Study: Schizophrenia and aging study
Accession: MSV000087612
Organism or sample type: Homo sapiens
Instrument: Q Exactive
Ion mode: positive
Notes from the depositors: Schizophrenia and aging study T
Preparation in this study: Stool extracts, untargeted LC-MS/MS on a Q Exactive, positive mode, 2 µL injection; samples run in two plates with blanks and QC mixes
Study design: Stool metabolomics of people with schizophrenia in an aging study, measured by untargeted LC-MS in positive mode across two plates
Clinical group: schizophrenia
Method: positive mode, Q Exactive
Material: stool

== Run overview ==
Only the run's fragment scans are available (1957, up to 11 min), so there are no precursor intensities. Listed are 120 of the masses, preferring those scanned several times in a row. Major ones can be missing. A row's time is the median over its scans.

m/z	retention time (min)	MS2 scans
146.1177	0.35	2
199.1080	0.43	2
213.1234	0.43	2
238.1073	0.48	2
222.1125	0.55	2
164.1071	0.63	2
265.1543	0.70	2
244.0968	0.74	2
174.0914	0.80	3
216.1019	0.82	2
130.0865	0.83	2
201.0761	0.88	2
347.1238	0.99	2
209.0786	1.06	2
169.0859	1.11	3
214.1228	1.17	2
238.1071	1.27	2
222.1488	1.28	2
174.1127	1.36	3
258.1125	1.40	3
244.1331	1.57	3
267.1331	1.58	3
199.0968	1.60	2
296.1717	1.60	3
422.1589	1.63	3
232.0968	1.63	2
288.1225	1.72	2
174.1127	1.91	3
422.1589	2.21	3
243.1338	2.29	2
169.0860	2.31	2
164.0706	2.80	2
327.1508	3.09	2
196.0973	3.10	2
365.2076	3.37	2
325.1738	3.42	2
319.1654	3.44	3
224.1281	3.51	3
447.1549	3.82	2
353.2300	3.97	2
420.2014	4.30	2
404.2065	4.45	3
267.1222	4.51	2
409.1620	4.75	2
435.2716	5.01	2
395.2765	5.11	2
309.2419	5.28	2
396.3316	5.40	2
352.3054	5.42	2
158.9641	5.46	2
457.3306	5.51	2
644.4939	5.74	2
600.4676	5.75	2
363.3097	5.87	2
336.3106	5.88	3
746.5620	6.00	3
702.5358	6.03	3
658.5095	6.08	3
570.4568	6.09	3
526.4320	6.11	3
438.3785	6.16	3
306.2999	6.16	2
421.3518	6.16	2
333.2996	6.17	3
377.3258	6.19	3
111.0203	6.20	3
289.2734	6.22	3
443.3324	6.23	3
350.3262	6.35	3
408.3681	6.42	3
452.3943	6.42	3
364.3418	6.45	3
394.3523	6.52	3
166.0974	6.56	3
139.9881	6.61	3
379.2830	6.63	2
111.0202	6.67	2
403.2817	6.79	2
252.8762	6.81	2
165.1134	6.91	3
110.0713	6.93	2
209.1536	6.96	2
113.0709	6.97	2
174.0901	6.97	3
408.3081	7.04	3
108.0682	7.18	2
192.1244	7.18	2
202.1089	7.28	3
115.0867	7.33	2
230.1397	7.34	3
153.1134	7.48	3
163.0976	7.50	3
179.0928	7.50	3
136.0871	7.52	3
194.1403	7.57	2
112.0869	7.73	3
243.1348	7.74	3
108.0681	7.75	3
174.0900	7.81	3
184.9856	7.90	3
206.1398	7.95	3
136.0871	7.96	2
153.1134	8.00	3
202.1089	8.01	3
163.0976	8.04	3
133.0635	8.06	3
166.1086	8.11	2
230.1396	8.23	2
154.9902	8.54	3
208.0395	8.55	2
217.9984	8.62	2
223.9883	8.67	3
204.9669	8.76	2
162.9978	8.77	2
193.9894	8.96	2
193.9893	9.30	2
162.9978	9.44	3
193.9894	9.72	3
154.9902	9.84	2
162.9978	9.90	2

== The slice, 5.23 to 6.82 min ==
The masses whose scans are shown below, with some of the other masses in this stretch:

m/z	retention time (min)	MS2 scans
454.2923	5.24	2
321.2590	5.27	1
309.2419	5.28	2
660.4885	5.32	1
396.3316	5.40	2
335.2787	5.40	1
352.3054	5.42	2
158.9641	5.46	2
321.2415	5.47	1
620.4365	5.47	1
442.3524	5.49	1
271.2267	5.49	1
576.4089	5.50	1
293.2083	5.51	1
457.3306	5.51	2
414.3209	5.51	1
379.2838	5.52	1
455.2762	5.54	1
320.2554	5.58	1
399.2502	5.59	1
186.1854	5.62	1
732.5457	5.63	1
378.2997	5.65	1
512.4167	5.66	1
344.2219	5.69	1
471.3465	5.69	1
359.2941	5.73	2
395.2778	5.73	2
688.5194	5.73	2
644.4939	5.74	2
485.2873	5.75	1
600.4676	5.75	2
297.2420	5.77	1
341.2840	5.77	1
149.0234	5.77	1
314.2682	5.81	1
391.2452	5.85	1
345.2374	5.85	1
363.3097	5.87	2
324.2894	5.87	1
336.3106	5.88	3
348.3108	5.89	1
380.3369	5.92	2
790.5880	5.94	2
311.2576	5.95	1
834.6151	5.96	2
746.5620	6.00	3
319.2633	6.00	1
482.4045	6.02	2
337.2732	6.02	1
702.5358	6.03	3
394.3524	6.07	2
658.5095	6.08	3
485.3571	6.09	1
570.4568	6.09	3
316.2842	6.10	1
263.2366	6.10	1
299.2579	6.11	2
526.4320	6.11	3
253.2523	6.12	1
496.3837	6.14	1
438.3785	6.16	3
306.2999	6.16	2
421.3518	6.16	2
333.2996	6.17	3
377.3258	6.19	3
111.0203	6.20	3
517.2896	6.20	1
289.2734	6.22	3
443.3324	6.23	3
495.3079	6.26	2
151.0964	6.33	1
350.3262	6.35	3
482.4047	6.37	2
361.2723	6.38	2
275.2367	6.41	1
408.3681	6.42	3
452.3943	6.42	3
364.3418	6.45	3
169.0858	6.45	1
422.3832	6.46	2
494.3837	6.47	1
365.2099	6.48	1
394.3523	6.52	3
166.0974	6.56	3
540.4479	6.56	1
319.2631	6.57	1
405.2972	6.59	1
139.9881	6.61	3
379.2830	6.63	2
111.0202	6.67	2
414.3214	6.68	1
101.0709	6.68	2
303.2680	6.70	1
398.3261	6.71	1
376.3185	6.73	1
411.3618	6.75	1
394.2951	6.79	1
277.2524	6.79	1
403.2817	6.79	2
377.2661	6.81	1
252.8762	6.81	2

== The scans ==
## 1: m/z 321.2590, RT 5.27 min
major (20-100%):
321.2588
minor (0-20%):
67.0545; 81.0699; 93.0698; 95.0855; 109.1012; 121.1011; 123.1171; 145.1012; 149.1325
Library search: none. No formula scored well. Low-mass fragments fit 149.1325 C11H17+, 145.1012 C11H13+, 123.1171 C9H15+, 121.1011 C9H13+, 109.1012 C8H13+, 95.0855 C7H11+, 93.0698 C7H9+, 81.0699 C6H9+, 67.0545 C5H7+.

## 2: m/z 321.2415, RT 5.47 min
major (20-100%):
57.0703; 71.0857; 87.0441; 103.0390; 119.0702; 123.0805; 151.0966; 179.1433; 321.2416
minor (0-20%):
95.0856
Ion C20H33O3+, likely [M+H]+ of C20H32O3; structure open. Confidence 0.85.
Peaks: m/z 57.0703 C4H9+ | m/z 71.0857 C5H11+ | m/z 87.0441 C4H7O2+ | m/z 95.0856 C7H11+ | m/z 103.0390 C4H7O3+ | m/z 119.0702 C5H11O3+ | m/z 123.0805 C8H11O+ | m/z 179.1433 C12H19O+ | m/z 321.2416 precursor

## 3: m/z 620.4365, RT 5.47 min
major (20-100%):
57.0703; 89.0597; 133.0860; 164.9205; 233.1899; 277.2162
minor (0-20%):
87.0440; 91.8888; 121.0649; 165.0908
[M+NH4]+ of C32H58O10; a weak lead is CCCCCCCCc1ccc(OCCOCCOCCOCCOCCOCCOCCOCCOCCO)cc1 or something close to it. Confidence 0.52.
Peaks: m/z 57.0703 C4H9+ | m/z 87.0440 C4H7O2+ | m/z 89.0597 C4H9O2+ | m/z 121.0649 C8H9O+ | m/z 133.0860 C6H13O3+ | m/z 165.0908 C10H13O2+ | m/z 233.1899 C16H25O+ | m/z 277.2162 C18H29O2+

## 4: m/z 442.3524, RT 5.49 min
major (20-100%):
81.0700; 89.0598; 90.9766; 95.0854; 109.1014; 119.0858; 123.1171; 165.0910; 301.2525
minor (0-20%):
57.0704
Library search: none. Ranked ion formulas (unconfirmed): C25H48NO5+ 0.69. Under C25H48NO5+: fragments: 165.0910 C10H13O2+, 123.1171 C9H15+, 119.0858 C9H11+, 109.1014 C8H13+, 95.0854 C7H11+, 81.0700 C6H9+, 57.0704 C4H9+.

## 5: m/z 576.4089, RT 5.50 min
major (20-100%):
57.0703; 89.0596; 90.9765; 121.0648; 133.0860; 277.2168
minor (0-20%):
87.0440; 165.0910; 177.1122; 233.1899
Ion C30H58NO9+, likely [M+NH4]+ of C30H54O9; structure open. Confidence 0.94.
Peaks: m/z 57.0703 C4H9+ | m/z 87.0440 C4H7O2+ | m/z 89.0596 C4H9O2+ | m/z 121.0648 C8H9O+ | m/z 133.0860 C6H13O3+ | m/z 165.0910 C10H13O2+ | m/z 177.1122 C8H17O4+ | m/z 233.1899 C16H25O+ | m/z 277.2168 C18H29O2+
Possible structures for C30H54O9 [M+NH4]+ (probability): Anapoe-X-114, CC(C)(C)CC(C)(C)c1ccc(OCCOCCOCCOCCOCCOCCOCCOCCO)cc1, p=53% | CCCCCCCCc1ccc(OCCOCCOCCOCCOCCOCCOCCOCCO)cc1, p=11% | other, p=36%

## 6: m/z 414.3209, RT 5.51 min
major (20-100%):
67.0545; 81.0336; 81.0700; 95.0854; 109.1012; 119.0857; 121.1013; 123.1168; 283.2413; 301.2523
Ion C23H44NO5+, likely [M+NH4]+ of C23H40O5; structure open. Confidence 0.96.
Peaks: m/z 67.0545 C5H7+ | m/z 81.0336 C5H5O+ | m/z 81.0700 C6H9+ | m/z 95.0854 C7H11+ | m/z 109.1012 C8H13+ | m/z 119.0857 C9H11+ | m/z 121.1013 C9H13+ | m/z 123.1168 C9H15+ | m/z 283.2413 C21H31+ | m/z 301.2523 C21H33O+

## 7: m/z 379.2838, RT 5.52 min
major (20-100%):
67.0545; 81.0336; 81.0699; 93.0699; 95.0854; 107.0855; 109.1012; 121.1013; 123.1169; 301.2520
Comes out with scan 6, and the two masses fit one molecule, C23H40O5, as [M+NH4]+ there and [M+H-H2O]+ here. That would make the ion C23H39O4+.
Peaks: m/z 67.0545 C5H7+ | m/z 81.0699 C6H9+ | m/z 93.0699 C7H9+ | m/z 95.0854 C7H11+ | m/z 107.0855 C8H11+ | m/z 109.1012 C8H13+ | m/z 121.1013 C9H13+ | m/z 123.1169 C9H15+

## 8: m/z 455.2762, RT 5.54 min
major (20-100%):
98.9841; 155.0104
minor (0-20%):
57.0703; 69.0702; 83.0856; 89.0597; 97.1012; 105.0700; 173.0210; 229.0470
Ion formula C21H44O8P+; adduct and structure open. Confidence 0.98. Class: Glycerophospholipids.
Peaks: m/z 57.0703 C4H9+ | m/z 69.0702 C5H9+ | m/z 83.0856 C6H11+ | m/z 89.0597 C4H9O2+ | m/z 97.1012 C7H13+ | m/z 98.9841 H4O4P+ | m/z 105.0700 C8H9+ | m/z 155.0104 C3H8O5P+ | m/z 173.0210 C3H10O6P+ | m/z 229.0470 C6H14O7P+

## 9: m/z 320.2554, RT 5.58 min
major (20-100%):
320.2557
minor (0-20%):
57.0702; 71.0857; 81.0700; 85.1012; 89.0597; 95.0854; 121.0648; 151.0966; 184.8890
Ion formula C18H35NNaO2+; adduct and structure open. Another ion of the same compound would help confirm this. Confidence 0.91.
Peaks: m/z 57.0702 C4H9+ | m/z 71.0857 C5H11+ | m/z 81.0700 C6H9+ | m/z 85.1012 C6H13+ | m/z 95.0854 C7H11+ | m/z 121.0648 C8H9O+ | m/z 320.2557 precursor

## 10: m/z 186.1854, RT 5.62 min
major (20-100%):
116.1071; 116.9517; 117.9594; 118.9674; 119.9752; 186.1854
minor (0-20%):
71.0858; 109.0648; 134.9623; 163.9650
Ion C11H24NO+, likely [M+H]+ of C11H23NO; structure open. Much of the strong signal is not assigned to this ion.

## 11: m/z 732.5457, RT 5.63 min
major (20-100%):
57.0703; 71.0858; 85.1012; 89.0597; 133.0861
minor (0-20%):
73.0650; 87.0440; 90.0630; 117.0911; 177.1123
Ion C36H78NO13+, likely [M+NH4]+ of C36H74O13; structure open. Confidence 0.90. Class: Organooxygen compounds.
Peaks: m/z 57.0703 C4H9+ | m/z 71.0858 C5H11+ | m/z 73.0650 C4H9O+ | m/z 85.1012 C6H13+ | m/z 87.0440 C4H7O2+ | m/z 89.0597 C4H9O2+ | m/z 117.0911 C6H13O2+ | m/z 133.0861 C6H13O3+ | m/z 177.1123 C8H17O4+
Possible structures for C36H74O13 [M+NH4]+ (probability): CCCCCCCCCCCCOCCOCCOCCOCCOCCOCCOCCOCCOCCOCCOCCOCCO, p=46% | other, p=54%

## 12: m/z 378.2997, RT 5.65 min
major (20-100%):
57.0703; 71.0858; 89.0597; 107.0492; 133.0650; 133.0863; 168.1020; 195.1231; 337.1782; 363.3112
Ion formula C23H40NO3+; adduct and structure open. Confidence 0.99.
Peaks: m/z 57.0703 C4H9+ | m/z 71.0858 C5H11+ | m/z 107.0492 C7H7O+ | m/z 133.0650 C9H9O+ | m/z 168.1020 C9H14NO2+

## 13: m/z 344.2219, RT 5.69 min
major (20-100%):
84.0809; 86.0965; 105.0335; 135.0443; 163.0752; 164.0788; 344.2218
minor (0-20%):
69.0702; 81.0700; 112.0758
Ion C21H30NO3+, likely [M+H]+ of C21H29NO3; structure open. Confidence 0.94. Class: Benzodioxoles.
Peaks: m/z 69.0702 C5H9+ | m/z 81.0700 C6H9+ | m/z 84.0809 C5H10N+ | m/z 86.0965 C5H12N+ | m/z 105.0335 C7H5O+ | m/z 112.0758 C6H10NO+ | m/z 135.0443 C8H7O2+ | m/z 163.0752 C10H11O2+ | m/z 344.2218 precursor

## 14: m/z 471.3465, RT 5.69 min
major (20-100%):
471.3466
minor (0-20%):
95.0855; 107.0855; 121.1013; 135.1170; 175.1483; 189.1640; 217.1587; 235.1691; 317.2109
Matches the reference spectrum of enoxolone. Formula C30H46O4, ion [M+H]+, structure CC1(C(=O)O)CCC2(C)CCC3(C)C(=CC(=O)C4C5(C)CCC(O)C(C)(C)C5CCC43C)C2C1. The spectrum does not separate it from CC1(C(=O)O)CCC2(C)CCC3(C)C(=C2C1)CC(=O)C1C2(C)CCC(O)C(C)(C)C2CCC13C. (Lipids and lipid-like molecules > Prenol lipids).
Peaks: m/z 95.0855 C7H11+ | m/z 107.0855 C8H11+ | m/z 121.1013 C9H13+ | m/z 135.1170 C10H15+ | m/z 175.1483 C13H19+ | m/z 189.1640 C14H21+ | m/z 217.1587 C15H21O+ | m/z 235.1691 C15H23O2+ | m/z 317.2109 C20H29O3+ | m/z 471.3466 precursor

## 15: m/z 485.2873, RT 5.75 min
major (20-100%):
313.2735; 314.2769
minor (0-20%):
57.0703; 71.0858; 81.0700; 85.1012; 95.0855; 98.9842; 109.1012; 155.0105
[M+H]+ of C22H45O9P. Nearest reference: LPG 16:0; the fit is partial. The spectrum gives chain length, not branching or attachment site. Class: lysophosphatidylglycerol.
Peaks: m/z 109.1012 C8H13+ | m/z 155.0105 C3H8O5P+ | m/z 313.2735 C19H37O3+

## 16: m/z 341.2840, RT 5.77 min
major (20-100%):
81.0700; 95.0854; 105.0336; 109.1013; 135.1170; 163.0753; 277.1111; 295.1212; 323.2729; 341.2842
Ion formula C24H37O+; adduct and structure open. Confidence 0.93.
Peaks: m/z 81.0700 C6H9+ | m/z 95.0854 C7H11+ | m/z 105.0336 C7H5O+ | m/z 109.1013 C8H13+ | m/z 135.1170 C10H15+ | m/z 323.2729 C24H35+ loss of H2O | m/z 341.2842 precursor

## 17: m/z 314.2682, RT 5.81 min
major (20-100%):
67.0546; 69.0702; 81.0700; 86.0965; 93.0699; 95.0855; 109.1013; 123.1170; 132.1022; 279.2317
Ion formula C18H36NO3+; adduct and structure open. Confidence 1.00.
Peaks: m/z 67.0546 C5H7+ | m/z 69.0702 C5H9+ | m/z 81.0700 C6H9+ | m/z 93.0699 C7H9+ | m/z 95.0855 C7H11+ | m/z 109.1013 C8H13+ | m/z 123.1170 C9H15+ | m/z 279.2317 C18H31O2+ loss of H2O + NH3

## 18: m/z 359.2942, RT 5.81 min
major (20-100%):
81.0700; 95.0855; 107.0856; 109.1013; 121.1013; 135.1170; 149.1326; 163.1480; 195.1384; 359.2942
[M+H-H2O]+ of Lithocholic acid (C24H40O3); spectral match. CC(CCC(=O)O)C1CCC2C3CCC4CC(O)CCC4(C)C3CCC12C. Compound class: Lipids and lipid-like molecules > Steroids and steroid derivatives.
Peaks: m/z 81.0700 C6H9+ | m/z 95.0855 C7H11+ | m/z 107.0856 C8H11+ | m/z 109.1013 C8H13+ | m/z 121.1013 C9H13+ | m/z 135.1170 C10H15+ | m/z 149.1326 C11H17+ | m/z 163.1480 C12H19+ | m/z 195.1384 C12H19O2+ | m/z 359.2942 precursor

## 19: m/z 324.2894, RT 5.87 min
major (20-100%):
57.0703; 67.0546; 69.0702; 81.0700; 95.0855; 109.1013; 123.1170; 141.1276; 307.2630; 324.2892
Ion formula C20H38NO2+; adduct and structure open. Confidence 1.00.
Peaks: m/z 57.0703 C4H9+ | m/z 67.0546 C5H7+ | m/z 69.0702 C5H9+ | m/z 81.0700 C6H9+ | m/z 95.0855 C7H11+ | m/z 109.1013 C8H13+ | m/z 123.1170 C9H15+ | m/z 141.1276 C9H17O+ | m/z 307.2630 C20H35O2+ loss of NH3 | m/z 324.2892 precursor

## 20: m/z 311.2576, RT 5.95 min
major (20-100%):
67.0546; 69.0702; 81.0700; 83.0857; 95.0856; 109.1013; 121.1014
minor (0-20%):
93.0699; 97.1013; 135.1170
Ion formula C19H35O3+; adduct and structure open. Confidence 1.00. Class: Fatty Acyls.
Peaks: m/z 67.0546 C5H7+ | m/z 69.0702 C5H9+ | m/z 81.0700 C6H9+ | m/z 83.0857 C6H11+ | m/z 93.0699 C7H9+ | m/z 95.0856 C7H11+ | m/z 97.1013 C7H13+ | m/z 109.1013 C8H13+ | m/z 121.1014 C9H13+ | m/z 135.1170 C10H15+

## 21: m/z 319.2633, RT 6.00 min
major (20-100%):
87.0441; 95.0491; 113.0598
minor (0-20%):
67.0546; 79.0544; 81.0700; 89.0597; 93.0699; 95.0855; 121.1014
Ion formula C21H35O2+; adduct and structure open. Confidence 1.00.
Peaks: m/z 67.0546 C5H7+ | m/z 79.0544 C6H7+ | m/z 81.0700 C6H9+ | m/z 87.0441 C4H7O2+ | m/z 93.0699 C7H9+ | m/z 95.0491 C6H7O+ | m/z 95.0855 C7H11+ | m/z 113.0598 C6H9O2+ | m/z 121.1014 C9H13+

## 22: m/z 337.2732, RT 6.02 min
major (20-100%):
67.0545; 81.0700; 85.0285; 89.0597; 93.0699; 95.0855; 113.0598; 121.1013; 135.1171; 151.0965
Ion formula C21H37O3+; adduct and structure open. Confidence 0.99.
Peaks: m/z 67.0545 C5H7+ | m/z 81.0700 C6H9+ | m/z 85.0285 C4H5O2+ | m/z 93.0699 C7H9+ | m/z 95.0855 C7H11+ | m/z 113.0598 C6H9O2+ | m/z 121.1013 C9H13+ | m/z 135.1171 C10H15+
Possible structures for C21H36O3 [M+H]+ (probability): CCCCCC=CCC=CCCCCCC=CC(=O)CC(O)CO (in silico), p=14% | CCCCCCCCC=CC=C(C)C1CCCC(CC(=O)OC)O1, p=3% | other, p=83%

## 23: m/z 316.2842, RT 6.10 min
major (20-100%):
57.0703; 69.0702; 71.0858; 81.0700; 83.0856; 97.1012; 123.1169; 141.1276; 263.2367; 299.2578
Level 3: related to the [M+NH4]+ ion of Neodihydroprotolichesterinic acid, CC1C(=O)OC(CCCCCCCCCC(C)(C)C)C1C(=O)O, with -CO (-27.9949 Da). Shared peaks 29, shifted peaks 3. Likely C18H34O3, observed as [M+NH4]+. The scaffold is a hypothesis.
Peaks: m/z 57.0703 C4H9+ | m/z 69.0702 C5H9+ | m/z 71.0858 C5H11+ | m/z 81.0700 C6H9+ | m/z 83.0856 C6H11+ | m/z 97.1012 C7H13+ | m/z 123.1169 C9H15+ | m/z 263.2367 C18H31O+ loss of 2 H2O + NH3 | m/z 299.2578 C18H35O3+ loss of NH3

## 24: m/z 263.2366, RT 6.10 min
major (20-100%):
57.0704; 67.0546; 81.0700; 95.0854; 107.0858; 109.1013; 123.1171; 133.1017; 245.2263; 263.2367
Appears at about the same time as scan 23, and together they fit one molecule, C18H34O3, as [M+NH4]+ there and [M+H-2H2O]+ here. That would make the ion C18H31O+.
Peaks: m/z 57.0704 C4H9+ | m/z 67.0546 C5H7+ | m/z 81.0700 C6H9+ | m/z 95.0854 C7H11+ | m/z 107.0858 C8H11+ | m/z 109.1013 C8H13+ | m/z 123.1171 C9H15+ | m/z 133.1017 C10H13+ | m/z 245.2263 C18H29+ loss of H2O | m/z 263.2367 precursor

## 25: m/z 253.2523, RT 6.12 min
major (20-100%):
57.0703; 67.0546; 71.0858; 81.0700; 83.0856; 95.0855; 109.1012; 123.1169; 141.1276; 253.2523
Ion formula C17H33O+; adduct and structure open. Confidence 1.00. Class: Fatty Acyls.
Peaks: m/z 57.0703 C4H9+ | m/z 67.0546 C5H7+ | m/z 71.0858 C5H11+ | m/z 81.0700 C6H9+ | m/z 83.0856 C6H11+ | m/z 95.0855 C7H11+ | m/z 109.1012 C8H13+ | m/z 123.1169 C9H15+ | m/z 141.1276 C9H17O+ | m/z 253.2523 precursor

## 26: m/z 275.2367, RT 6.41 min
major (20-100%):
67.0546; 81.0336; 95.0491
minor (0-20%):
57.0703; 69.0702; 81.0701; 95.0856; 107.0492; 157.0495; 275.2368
Ion formula C19H31O+; adduct and structure open. Confidence 0.99.
Peaks: m/z 57.0703 C4H9+ | m/z 67.0546 C5H7+ | m/z 69.0702 C5H9+ | m/z 81.0336 C5H5O+ | m/z 81.0701 C6H9+ | m/z 95.0491 C6H7O+ | m/z 95.0856 C7H11+ | m/z 107.0492 C7H7O+ | m/z 275.2368 precursor

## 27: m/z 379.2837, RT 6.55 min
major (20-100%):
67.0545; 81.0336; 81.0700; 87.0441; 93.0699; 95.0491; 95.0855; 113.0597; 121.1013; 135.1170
Best ion formula, uncertain: C23H39O4+. Confidence 0.71.
Peaks: m/z 67.0545 C5H7+ | m/z 81.0336 C5H5O+ | m/z 81.0700 C6H9+ | m/z 87.0441 C4H7O2+ | m/z 93.0699 C7H9+ | m/z 95.0491 C6H7O+ | m/z 95.0855 C7H11+ | m/z 113.0597 C6H9O2+ | m/z 121.1013 C9H13+ | m/z 135.1170 C10H15+

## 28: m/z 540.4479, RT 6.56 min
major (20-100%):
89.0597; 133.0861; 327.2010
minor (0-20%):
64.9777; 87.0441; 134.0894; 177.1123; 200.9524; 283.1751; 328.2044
[M+NH4]+ of C28H58O8; a weak lead is CCCCCCCCCCCCCCOCCOCCOCCOCCOCCOCCOCCO or something close to it. Confidence 0.59. Class: Organooxygen compounds.
Peaks: m/z 283.1751 C12H27O7+ | m/z 327.2010 C14H31O8+

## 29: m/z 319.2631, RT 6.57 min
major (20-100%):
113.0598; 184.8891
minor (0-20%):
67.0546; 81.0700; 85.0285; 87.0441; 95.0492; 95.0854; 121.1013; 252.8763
Best ion formula, uncertain: C21H35O2+. Much of the strong signal is not assigned to this ion.

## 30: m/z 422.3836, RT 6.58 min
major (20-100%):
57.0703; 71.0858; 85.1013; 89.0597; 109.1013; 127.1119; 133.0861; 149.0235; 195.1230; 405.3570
Ion C23H52NO5+, likely [M+NH4]+ of C23H48O5; structure open. Confidence 0.96.
Peaks: m/z 57.0703 C4H9+ | m/z 71.0858 C5H11+ | m/z 85.1013 C6H13+ | m/z 109.1013 C8H13+ | m/z 127.1119 C8H15O+ | m/z 195.1230 C8H19O5+ | m/z 405.3570 C23H49O5+ loss of NH3

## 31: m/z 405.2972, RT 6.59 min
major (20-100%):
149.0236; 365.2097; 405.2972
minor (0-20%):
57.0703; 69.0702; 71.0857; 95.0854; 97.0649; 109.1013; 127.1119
Ion formula C23H42NaO4+; adduct and structure open. Another ion of the same compound would help confirm this.

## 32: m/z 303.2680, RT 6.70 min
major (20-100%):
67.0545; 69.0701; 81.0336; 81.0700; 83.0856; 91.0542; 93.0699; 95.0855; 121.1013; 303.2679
Ion formula C21H35O+; adduct and structure open. Confidence 1.00.
Peaks: m/z 67.0545 C5H7+ | m/z 69.0701 C5H9+ | m/z 81.0336 C5H5O+ | m/z 81.0700 C6H9+ | m/z 83.0856 C6H11+ | m/z 91.0542 C7H7+ | m/z 93.0699 C7H9+ | m/z 95.0855 C7H11+ | m/z 121.1013 C9H13+ | m/z 303.2679 precursor

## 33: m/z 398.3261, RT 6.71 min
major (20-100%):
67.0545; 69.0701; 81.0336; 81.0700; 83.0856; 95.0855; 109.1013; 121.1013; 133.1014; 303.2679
Level 3: related to the [M+NH4]+ ion of Radiclonic acid, CCC(C)CC(C)CC(CO)CC(C)C=C(C)C=C(CC(C)C(=O)O)C(=O)O, with -O (-15.9949 Da). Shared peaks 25, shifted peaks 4. Ion C23H44NO4+, neutral C23H40O4. The formula is firmer than the structure.
Peaks: m/z 67.0545 C5H7+ | m/z 69.0701 C5H9+ | m/z 81.0336 C5H5O+ | m/z 81.0700 C6H9+ | m/z 83.0856 C6H11+ | m/z 95.0855 C7H11+ | m/z 109.1013 C8H13+ | m/z 121.1013 C9H13+ | m/z 133.1014 C10H13+

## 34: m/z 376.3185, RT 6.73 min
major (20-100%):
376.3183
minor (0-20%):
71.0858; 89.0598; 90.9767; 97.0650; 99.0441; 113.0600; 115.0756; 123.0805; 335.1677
Ion formula C22H43NNaO2+; adduct and structure open. Another ion of the same compound would help confirm this. Confidence 0.93.
Peaks: m/z 71.0858 C5H11+ | m/z 97.0650 C6H9O+ | m/z 99.0441 C5H7O2+ | m/z 113.0600 C6H9O2+ | m/z 115.0756 C6H11O2+ | m/z 123.0805 C8H11O+ | m/z 376.3183 precursor

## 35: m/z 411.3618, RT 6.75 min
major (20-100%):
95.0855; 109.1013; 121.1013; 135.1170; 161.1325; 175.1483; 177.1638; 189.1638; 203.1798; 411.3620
Ion formula C29H47O+; adduct and structure open. Confidence 1.00. Class: Prenol lipids.
Peaks: m/z 95.0855 C7H11+ | m/z 109.1013 C8H13+ | m/z 121.1013 C9H13+ | m/z 135.1170 C10H15+ | m/z 161.1325 C12H17+ | m/z 175.1483 C13H19+ | m/z 177.1638 C13H21+ | m/z 189.1638 C14H21+ | m/z 203.1798 C15H23+ | m/z 411.3620 precursor

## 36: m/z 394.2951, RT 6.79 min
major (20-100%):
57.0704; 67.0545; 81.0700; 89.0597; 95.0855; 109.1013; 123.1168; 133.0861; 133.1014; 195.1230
Ion C23H40NO4+, likely [M+NH4]+ of C23H36O4; structure open. Confidence 0.97.
Peaks: m/z 57.0704 C4H9+ | m/z 67.0545 C5H7+ | m/z 81.0700 C6H9+ | m/z 95.0855 C7H11+ | m/z 109.1013 C8H13+ | m/z 123.1168 C9H15+ | m/z 133.1014 C10H13+

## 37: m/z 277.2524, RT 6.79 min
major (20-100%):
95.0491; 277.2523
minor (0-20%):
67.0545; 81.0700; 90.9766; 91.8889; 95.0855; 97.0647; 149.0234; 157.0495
Ion formula C19H33O+; adduct and structure open. Confidence 1.00.
Peaks: m/z 67.0545 C5H7+ | m/z 81.0700 C6H9+ | m/z 95.0491 C6H7O+ | m/z 95.0855 C7H11+ | m/z 97.0647 C6H9O+ | m/z 277.2523 precursor
Possible structures (probability): 1-(furan-2-yl)pentadecan-1-ol, CCCCCCCCCCCCCCC(O)c1ccco1 as [M+H-H2O]+, p=8% | 2-[(E)-pentadec-1-enyl]furan, CCCCCCCCCCCCCC=Cc1ccco1 as [M+H]+, p=6% | other, p=86%

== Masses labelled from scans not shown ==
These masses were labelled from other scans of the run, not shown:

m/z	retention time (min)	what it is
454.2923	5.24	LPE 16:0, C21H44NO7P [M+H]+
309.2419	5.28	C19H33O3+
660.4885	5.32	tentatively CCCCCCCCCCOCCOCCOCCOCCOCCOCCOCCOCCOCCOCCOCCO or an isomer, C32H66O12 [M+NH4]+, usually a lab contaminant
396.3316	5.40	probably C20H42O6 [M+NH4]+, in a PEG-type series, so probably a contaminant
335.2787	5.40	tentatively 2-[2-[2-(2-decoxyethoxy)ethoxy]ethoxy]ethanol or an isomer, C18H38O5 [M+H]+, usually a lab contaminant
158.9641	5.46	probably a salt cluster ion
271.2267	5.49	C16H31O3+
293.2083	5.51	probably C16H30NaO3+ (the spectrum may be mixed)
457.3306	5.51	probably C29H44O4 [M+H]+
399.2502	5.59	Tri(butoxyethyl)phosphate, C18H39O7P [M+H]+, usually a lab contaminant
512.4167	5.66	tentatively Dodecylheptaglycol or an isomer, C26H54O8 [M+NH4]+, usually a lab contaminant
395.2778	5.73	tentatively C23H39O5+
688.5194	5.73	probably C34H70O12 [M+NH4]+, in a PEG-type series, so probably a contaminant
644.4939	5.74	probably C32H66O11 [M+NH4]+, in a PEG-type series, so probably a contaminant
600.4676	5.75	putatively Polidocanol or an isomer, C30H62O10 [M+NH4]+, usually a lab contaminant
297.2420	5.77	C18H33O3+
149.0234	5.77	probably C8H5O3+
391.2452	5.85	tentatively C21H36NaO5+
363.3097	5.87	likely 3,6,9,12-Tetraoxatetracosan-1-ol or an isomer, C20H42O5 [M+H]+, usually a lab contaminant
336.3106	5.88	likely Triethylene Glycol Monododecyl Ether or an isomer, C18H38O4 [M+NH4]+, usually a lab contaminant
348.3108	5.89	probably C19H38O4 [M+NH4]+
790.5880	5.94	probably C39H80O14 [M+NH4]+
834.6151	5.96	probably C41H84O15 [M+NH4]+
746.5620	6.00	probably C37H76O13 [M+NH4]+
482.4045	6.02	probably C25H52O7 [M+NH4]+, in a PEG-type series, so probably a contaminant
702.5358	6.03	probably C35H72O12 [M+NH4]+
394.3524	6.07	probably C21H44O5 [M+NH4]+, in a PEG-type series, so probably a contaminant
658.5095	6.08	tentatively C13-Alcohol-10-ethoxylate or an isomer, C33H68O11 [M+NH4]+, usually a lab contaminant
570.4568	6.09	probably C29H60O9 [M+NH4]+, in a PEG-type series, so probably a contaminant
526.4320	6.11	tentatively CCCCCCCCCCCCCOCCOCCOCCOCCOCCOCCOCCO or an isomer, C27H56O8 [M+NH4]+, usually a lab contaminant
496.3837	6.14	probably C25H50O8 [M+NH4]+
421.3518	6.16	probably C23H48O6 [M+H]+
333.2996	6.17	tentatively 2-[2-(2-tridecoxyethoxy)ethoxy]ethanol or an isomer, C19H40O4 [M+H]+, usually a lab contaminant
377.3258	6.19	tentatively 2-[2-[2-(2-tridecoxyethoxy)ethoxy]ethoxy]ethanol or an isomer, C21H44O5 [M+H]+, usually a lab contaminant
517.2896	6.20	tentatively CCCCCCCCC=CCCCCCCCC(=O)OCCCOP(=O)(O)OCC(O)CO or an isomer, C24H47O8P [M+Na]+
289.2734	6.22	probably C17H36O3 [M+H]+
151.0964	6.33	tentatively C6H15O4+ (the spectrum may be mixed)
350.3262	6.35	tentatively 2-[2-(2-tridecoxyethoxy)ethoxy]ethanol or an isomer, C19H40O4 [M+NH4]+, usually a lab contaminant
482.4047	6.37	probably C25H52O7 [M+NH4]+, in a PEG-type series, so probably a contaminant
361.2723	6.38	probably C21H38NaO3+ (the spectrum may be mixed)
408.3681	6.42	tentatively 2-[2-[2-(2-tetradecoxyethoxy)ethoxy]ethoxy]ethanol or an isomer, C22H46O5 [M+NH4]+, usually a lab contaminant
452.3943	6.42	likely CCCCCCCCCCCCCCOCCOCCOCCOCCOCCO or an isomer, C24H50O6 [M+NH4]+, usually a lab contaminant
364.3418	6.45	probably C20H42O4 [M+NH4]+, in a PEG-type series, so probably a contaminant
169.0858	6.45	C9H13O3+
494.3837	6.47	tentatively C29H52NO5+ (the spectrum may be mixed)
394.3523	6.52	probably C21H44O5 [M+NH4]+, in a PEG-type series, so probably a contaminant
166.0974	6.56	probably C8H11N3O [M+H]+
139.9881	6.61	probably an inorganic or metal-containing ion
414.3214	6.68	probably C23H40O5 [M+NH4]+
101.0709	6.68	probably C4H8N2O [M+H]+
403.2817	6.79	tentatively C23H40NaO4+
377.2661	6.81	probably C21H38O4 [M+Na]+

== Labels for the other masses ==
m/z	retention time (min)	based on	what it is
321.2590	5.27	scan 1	no label
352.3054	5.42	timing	probably [M+NH4]+ of the molecule that gives 335.2787 (C18H38O5), usually a lab contaminant
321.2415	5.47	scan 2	probably C20H32O3 [M+H]+
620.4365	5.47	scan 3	tentatively CCCCCCCCc1ccc(OCCOCCOCCOCCOCCOCCOCCOCCOCCO)cc1 or an isomer, C32H58O10 [M+NH4]+, usually a lab contaminant
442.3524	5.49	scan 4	no label
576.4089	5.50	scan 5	probably C30H54O9 [M+NH4]+
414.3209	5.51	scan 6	probably C23H40O5 [M+NH4]+
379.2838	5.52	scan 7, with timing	probably [M+H-H2O]+ of the molecule that gives 414.3209 (C23H40O5)
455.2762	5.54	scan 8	C21H44O8P+
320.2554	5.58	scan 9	probably C18H35NNaO2+
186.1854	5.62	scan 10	probably C11H23NO [M+H]+ (the spectrum may be mixed)
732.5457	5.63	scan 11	probably C36H74O13 [M+NH4]+, in a PEG-type series, so probably a contaminant
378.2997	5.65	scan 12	C23H40NO3+
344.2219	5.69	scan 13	probably C21H29NO3 [M+H]+
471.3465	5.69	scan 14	putatively enoxolone or an isomer, C30H46O4 [M+H]+
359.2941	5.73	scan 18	putatively Lithocholic acid, C24H40O3 [M+H-H2O]+
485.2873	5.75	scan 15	tentatively LPG 16:0 or an isomer, C22H45O9P [M+H]+
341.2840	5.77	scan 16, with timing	probably [M+H-2H2O]+ of the molecule that gives 359.2941 (putatively Lithocholic acid)
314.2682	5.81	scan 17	C18H36NO3+
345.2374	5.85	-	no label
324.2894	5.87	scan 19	C20H38NO2+
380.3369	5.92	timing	probably [M+NH4]+ of the molecule that gives 363.3097 (likely 3,6,9,12-Tetraoxatetracosan-1-ol or an isomer), usually a lab contaminant
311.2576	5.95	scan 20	C19H35O3+
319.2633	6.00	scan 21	C21H35O2+
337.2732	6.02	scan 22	C21H37O3+
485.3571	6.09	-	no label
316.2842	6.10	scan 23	probably C18H34O3 [M+NH4]+
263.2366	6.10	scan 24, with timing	probably [M+H-2H2O]+ of the molecule that gives 316.2842 (C18H34O3)
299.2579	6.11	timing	probably [M+H]+ of the molecule that gives 316.2842 (C18H34O3)
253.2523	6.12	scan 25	C17H33O+
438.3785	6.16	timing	probably [M+NH4]+ of the molecule that gives 421.3518 (C23H48O6)
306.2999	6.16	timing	probably [M+NH4]+ of the molecule that gives 289.2734 (C17H36O3)
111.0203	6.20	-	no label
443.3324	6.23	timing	probably [M+Na]+ of the molecule that gives 421.3518 (C23H48O6)
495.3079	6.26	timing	probably [M+H]+ of the molecule that gives 517.2896 (tentatively CCCCCCCCC=CCCCCCCCC(=O)OCCCOP(=O)(O)OCC(O)CO or an isomer)
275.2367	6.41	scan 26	C19H31O+
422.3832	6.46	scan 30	probably C23H48O5 [M+NH4]+
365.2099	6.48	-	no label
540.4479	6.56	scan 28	tentatively CCCCCCCCCCCCCCOCCOCCOCCOCCOCCOCCOCCO or an isomer, C28H58O8 [M+NH4]+, usually a lab contaminant
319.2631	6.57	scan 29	tentatively C21H35O2+ (the spectrum may be mixed)
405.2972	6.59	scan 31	probably C23H42NaO4+
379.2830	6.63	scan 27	tentatively C23H39O4+
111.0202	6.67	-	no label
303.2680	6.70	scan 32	C21H35O+
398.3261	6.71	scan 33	probably C23H40O4 [M+NH4]+
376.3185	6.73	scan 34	probably C22H43NNaO2+
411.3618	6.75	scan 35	C29H47O+
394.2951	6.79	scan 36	probably C23H36O4 [M+NH4]+
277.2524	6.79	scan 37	C19H33O+
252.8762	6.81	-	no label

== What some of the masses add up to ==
- At 5.40 min, 2 masses probably come from one molecule, tentatively 2-[2-[2-(2-decoxyethoxy)ethoxy]ethoxy]ethanol or an isomer (C18H38O5), usually a lab contaminant: 335.2787 [M+H]+ and 352.3054 [M+NH4]+.
- At 5.51 min, 2 masses probably come from one molecule, C23H40O5: 414.3209 [M+NH4]+ and 379.2838 [M+H-H2O]+.
- At 5.73 min, 2 masses probably come from one molecule, putatively Lithocholic acid (C24H40O3): 359.2941 [M+H-H2O]+ and 341.2840 [M+H-2H2O]+.
- At 5.87 min, 2 masses probably come from one molecule, likely 3,6,9,12-Tetraoxatetracosan-1-ol or an isomer (C20H42O5), usually a lab contaminant: 363.3097 [M+H]+ and 380.3369 [M+NH4]+.
- At 6.10 min, 3 masses probably come from one molecule, C18H34O3: 316.2842 [M+NH4]+, 299.2579 [M+H]+ and 263.2366 [M+H-2H2O]+.
- At 6.16 min, 3 masses probably come from one molecule, C23H48O6: 421.3518 [M+H]+, 443.3324 [M+Na]+ and 438.3785 [M+NH4]+.
- At 6.20 min, 2 masses probably come from one molecule, tentatively CCCCCCCCC=CCCCCCCCC(=O)OCCCOP(=O)(O)OCC(O)CO or an isomer (C24H47O8P): 517.2896 [M+Na]+ and 495.3079 [M+H]+.
- At 6.22 min, 2 masses probably come from one molecule, C17H36O3: 289.2734 [M+H]+ and 306.2999 [M+NH4]+.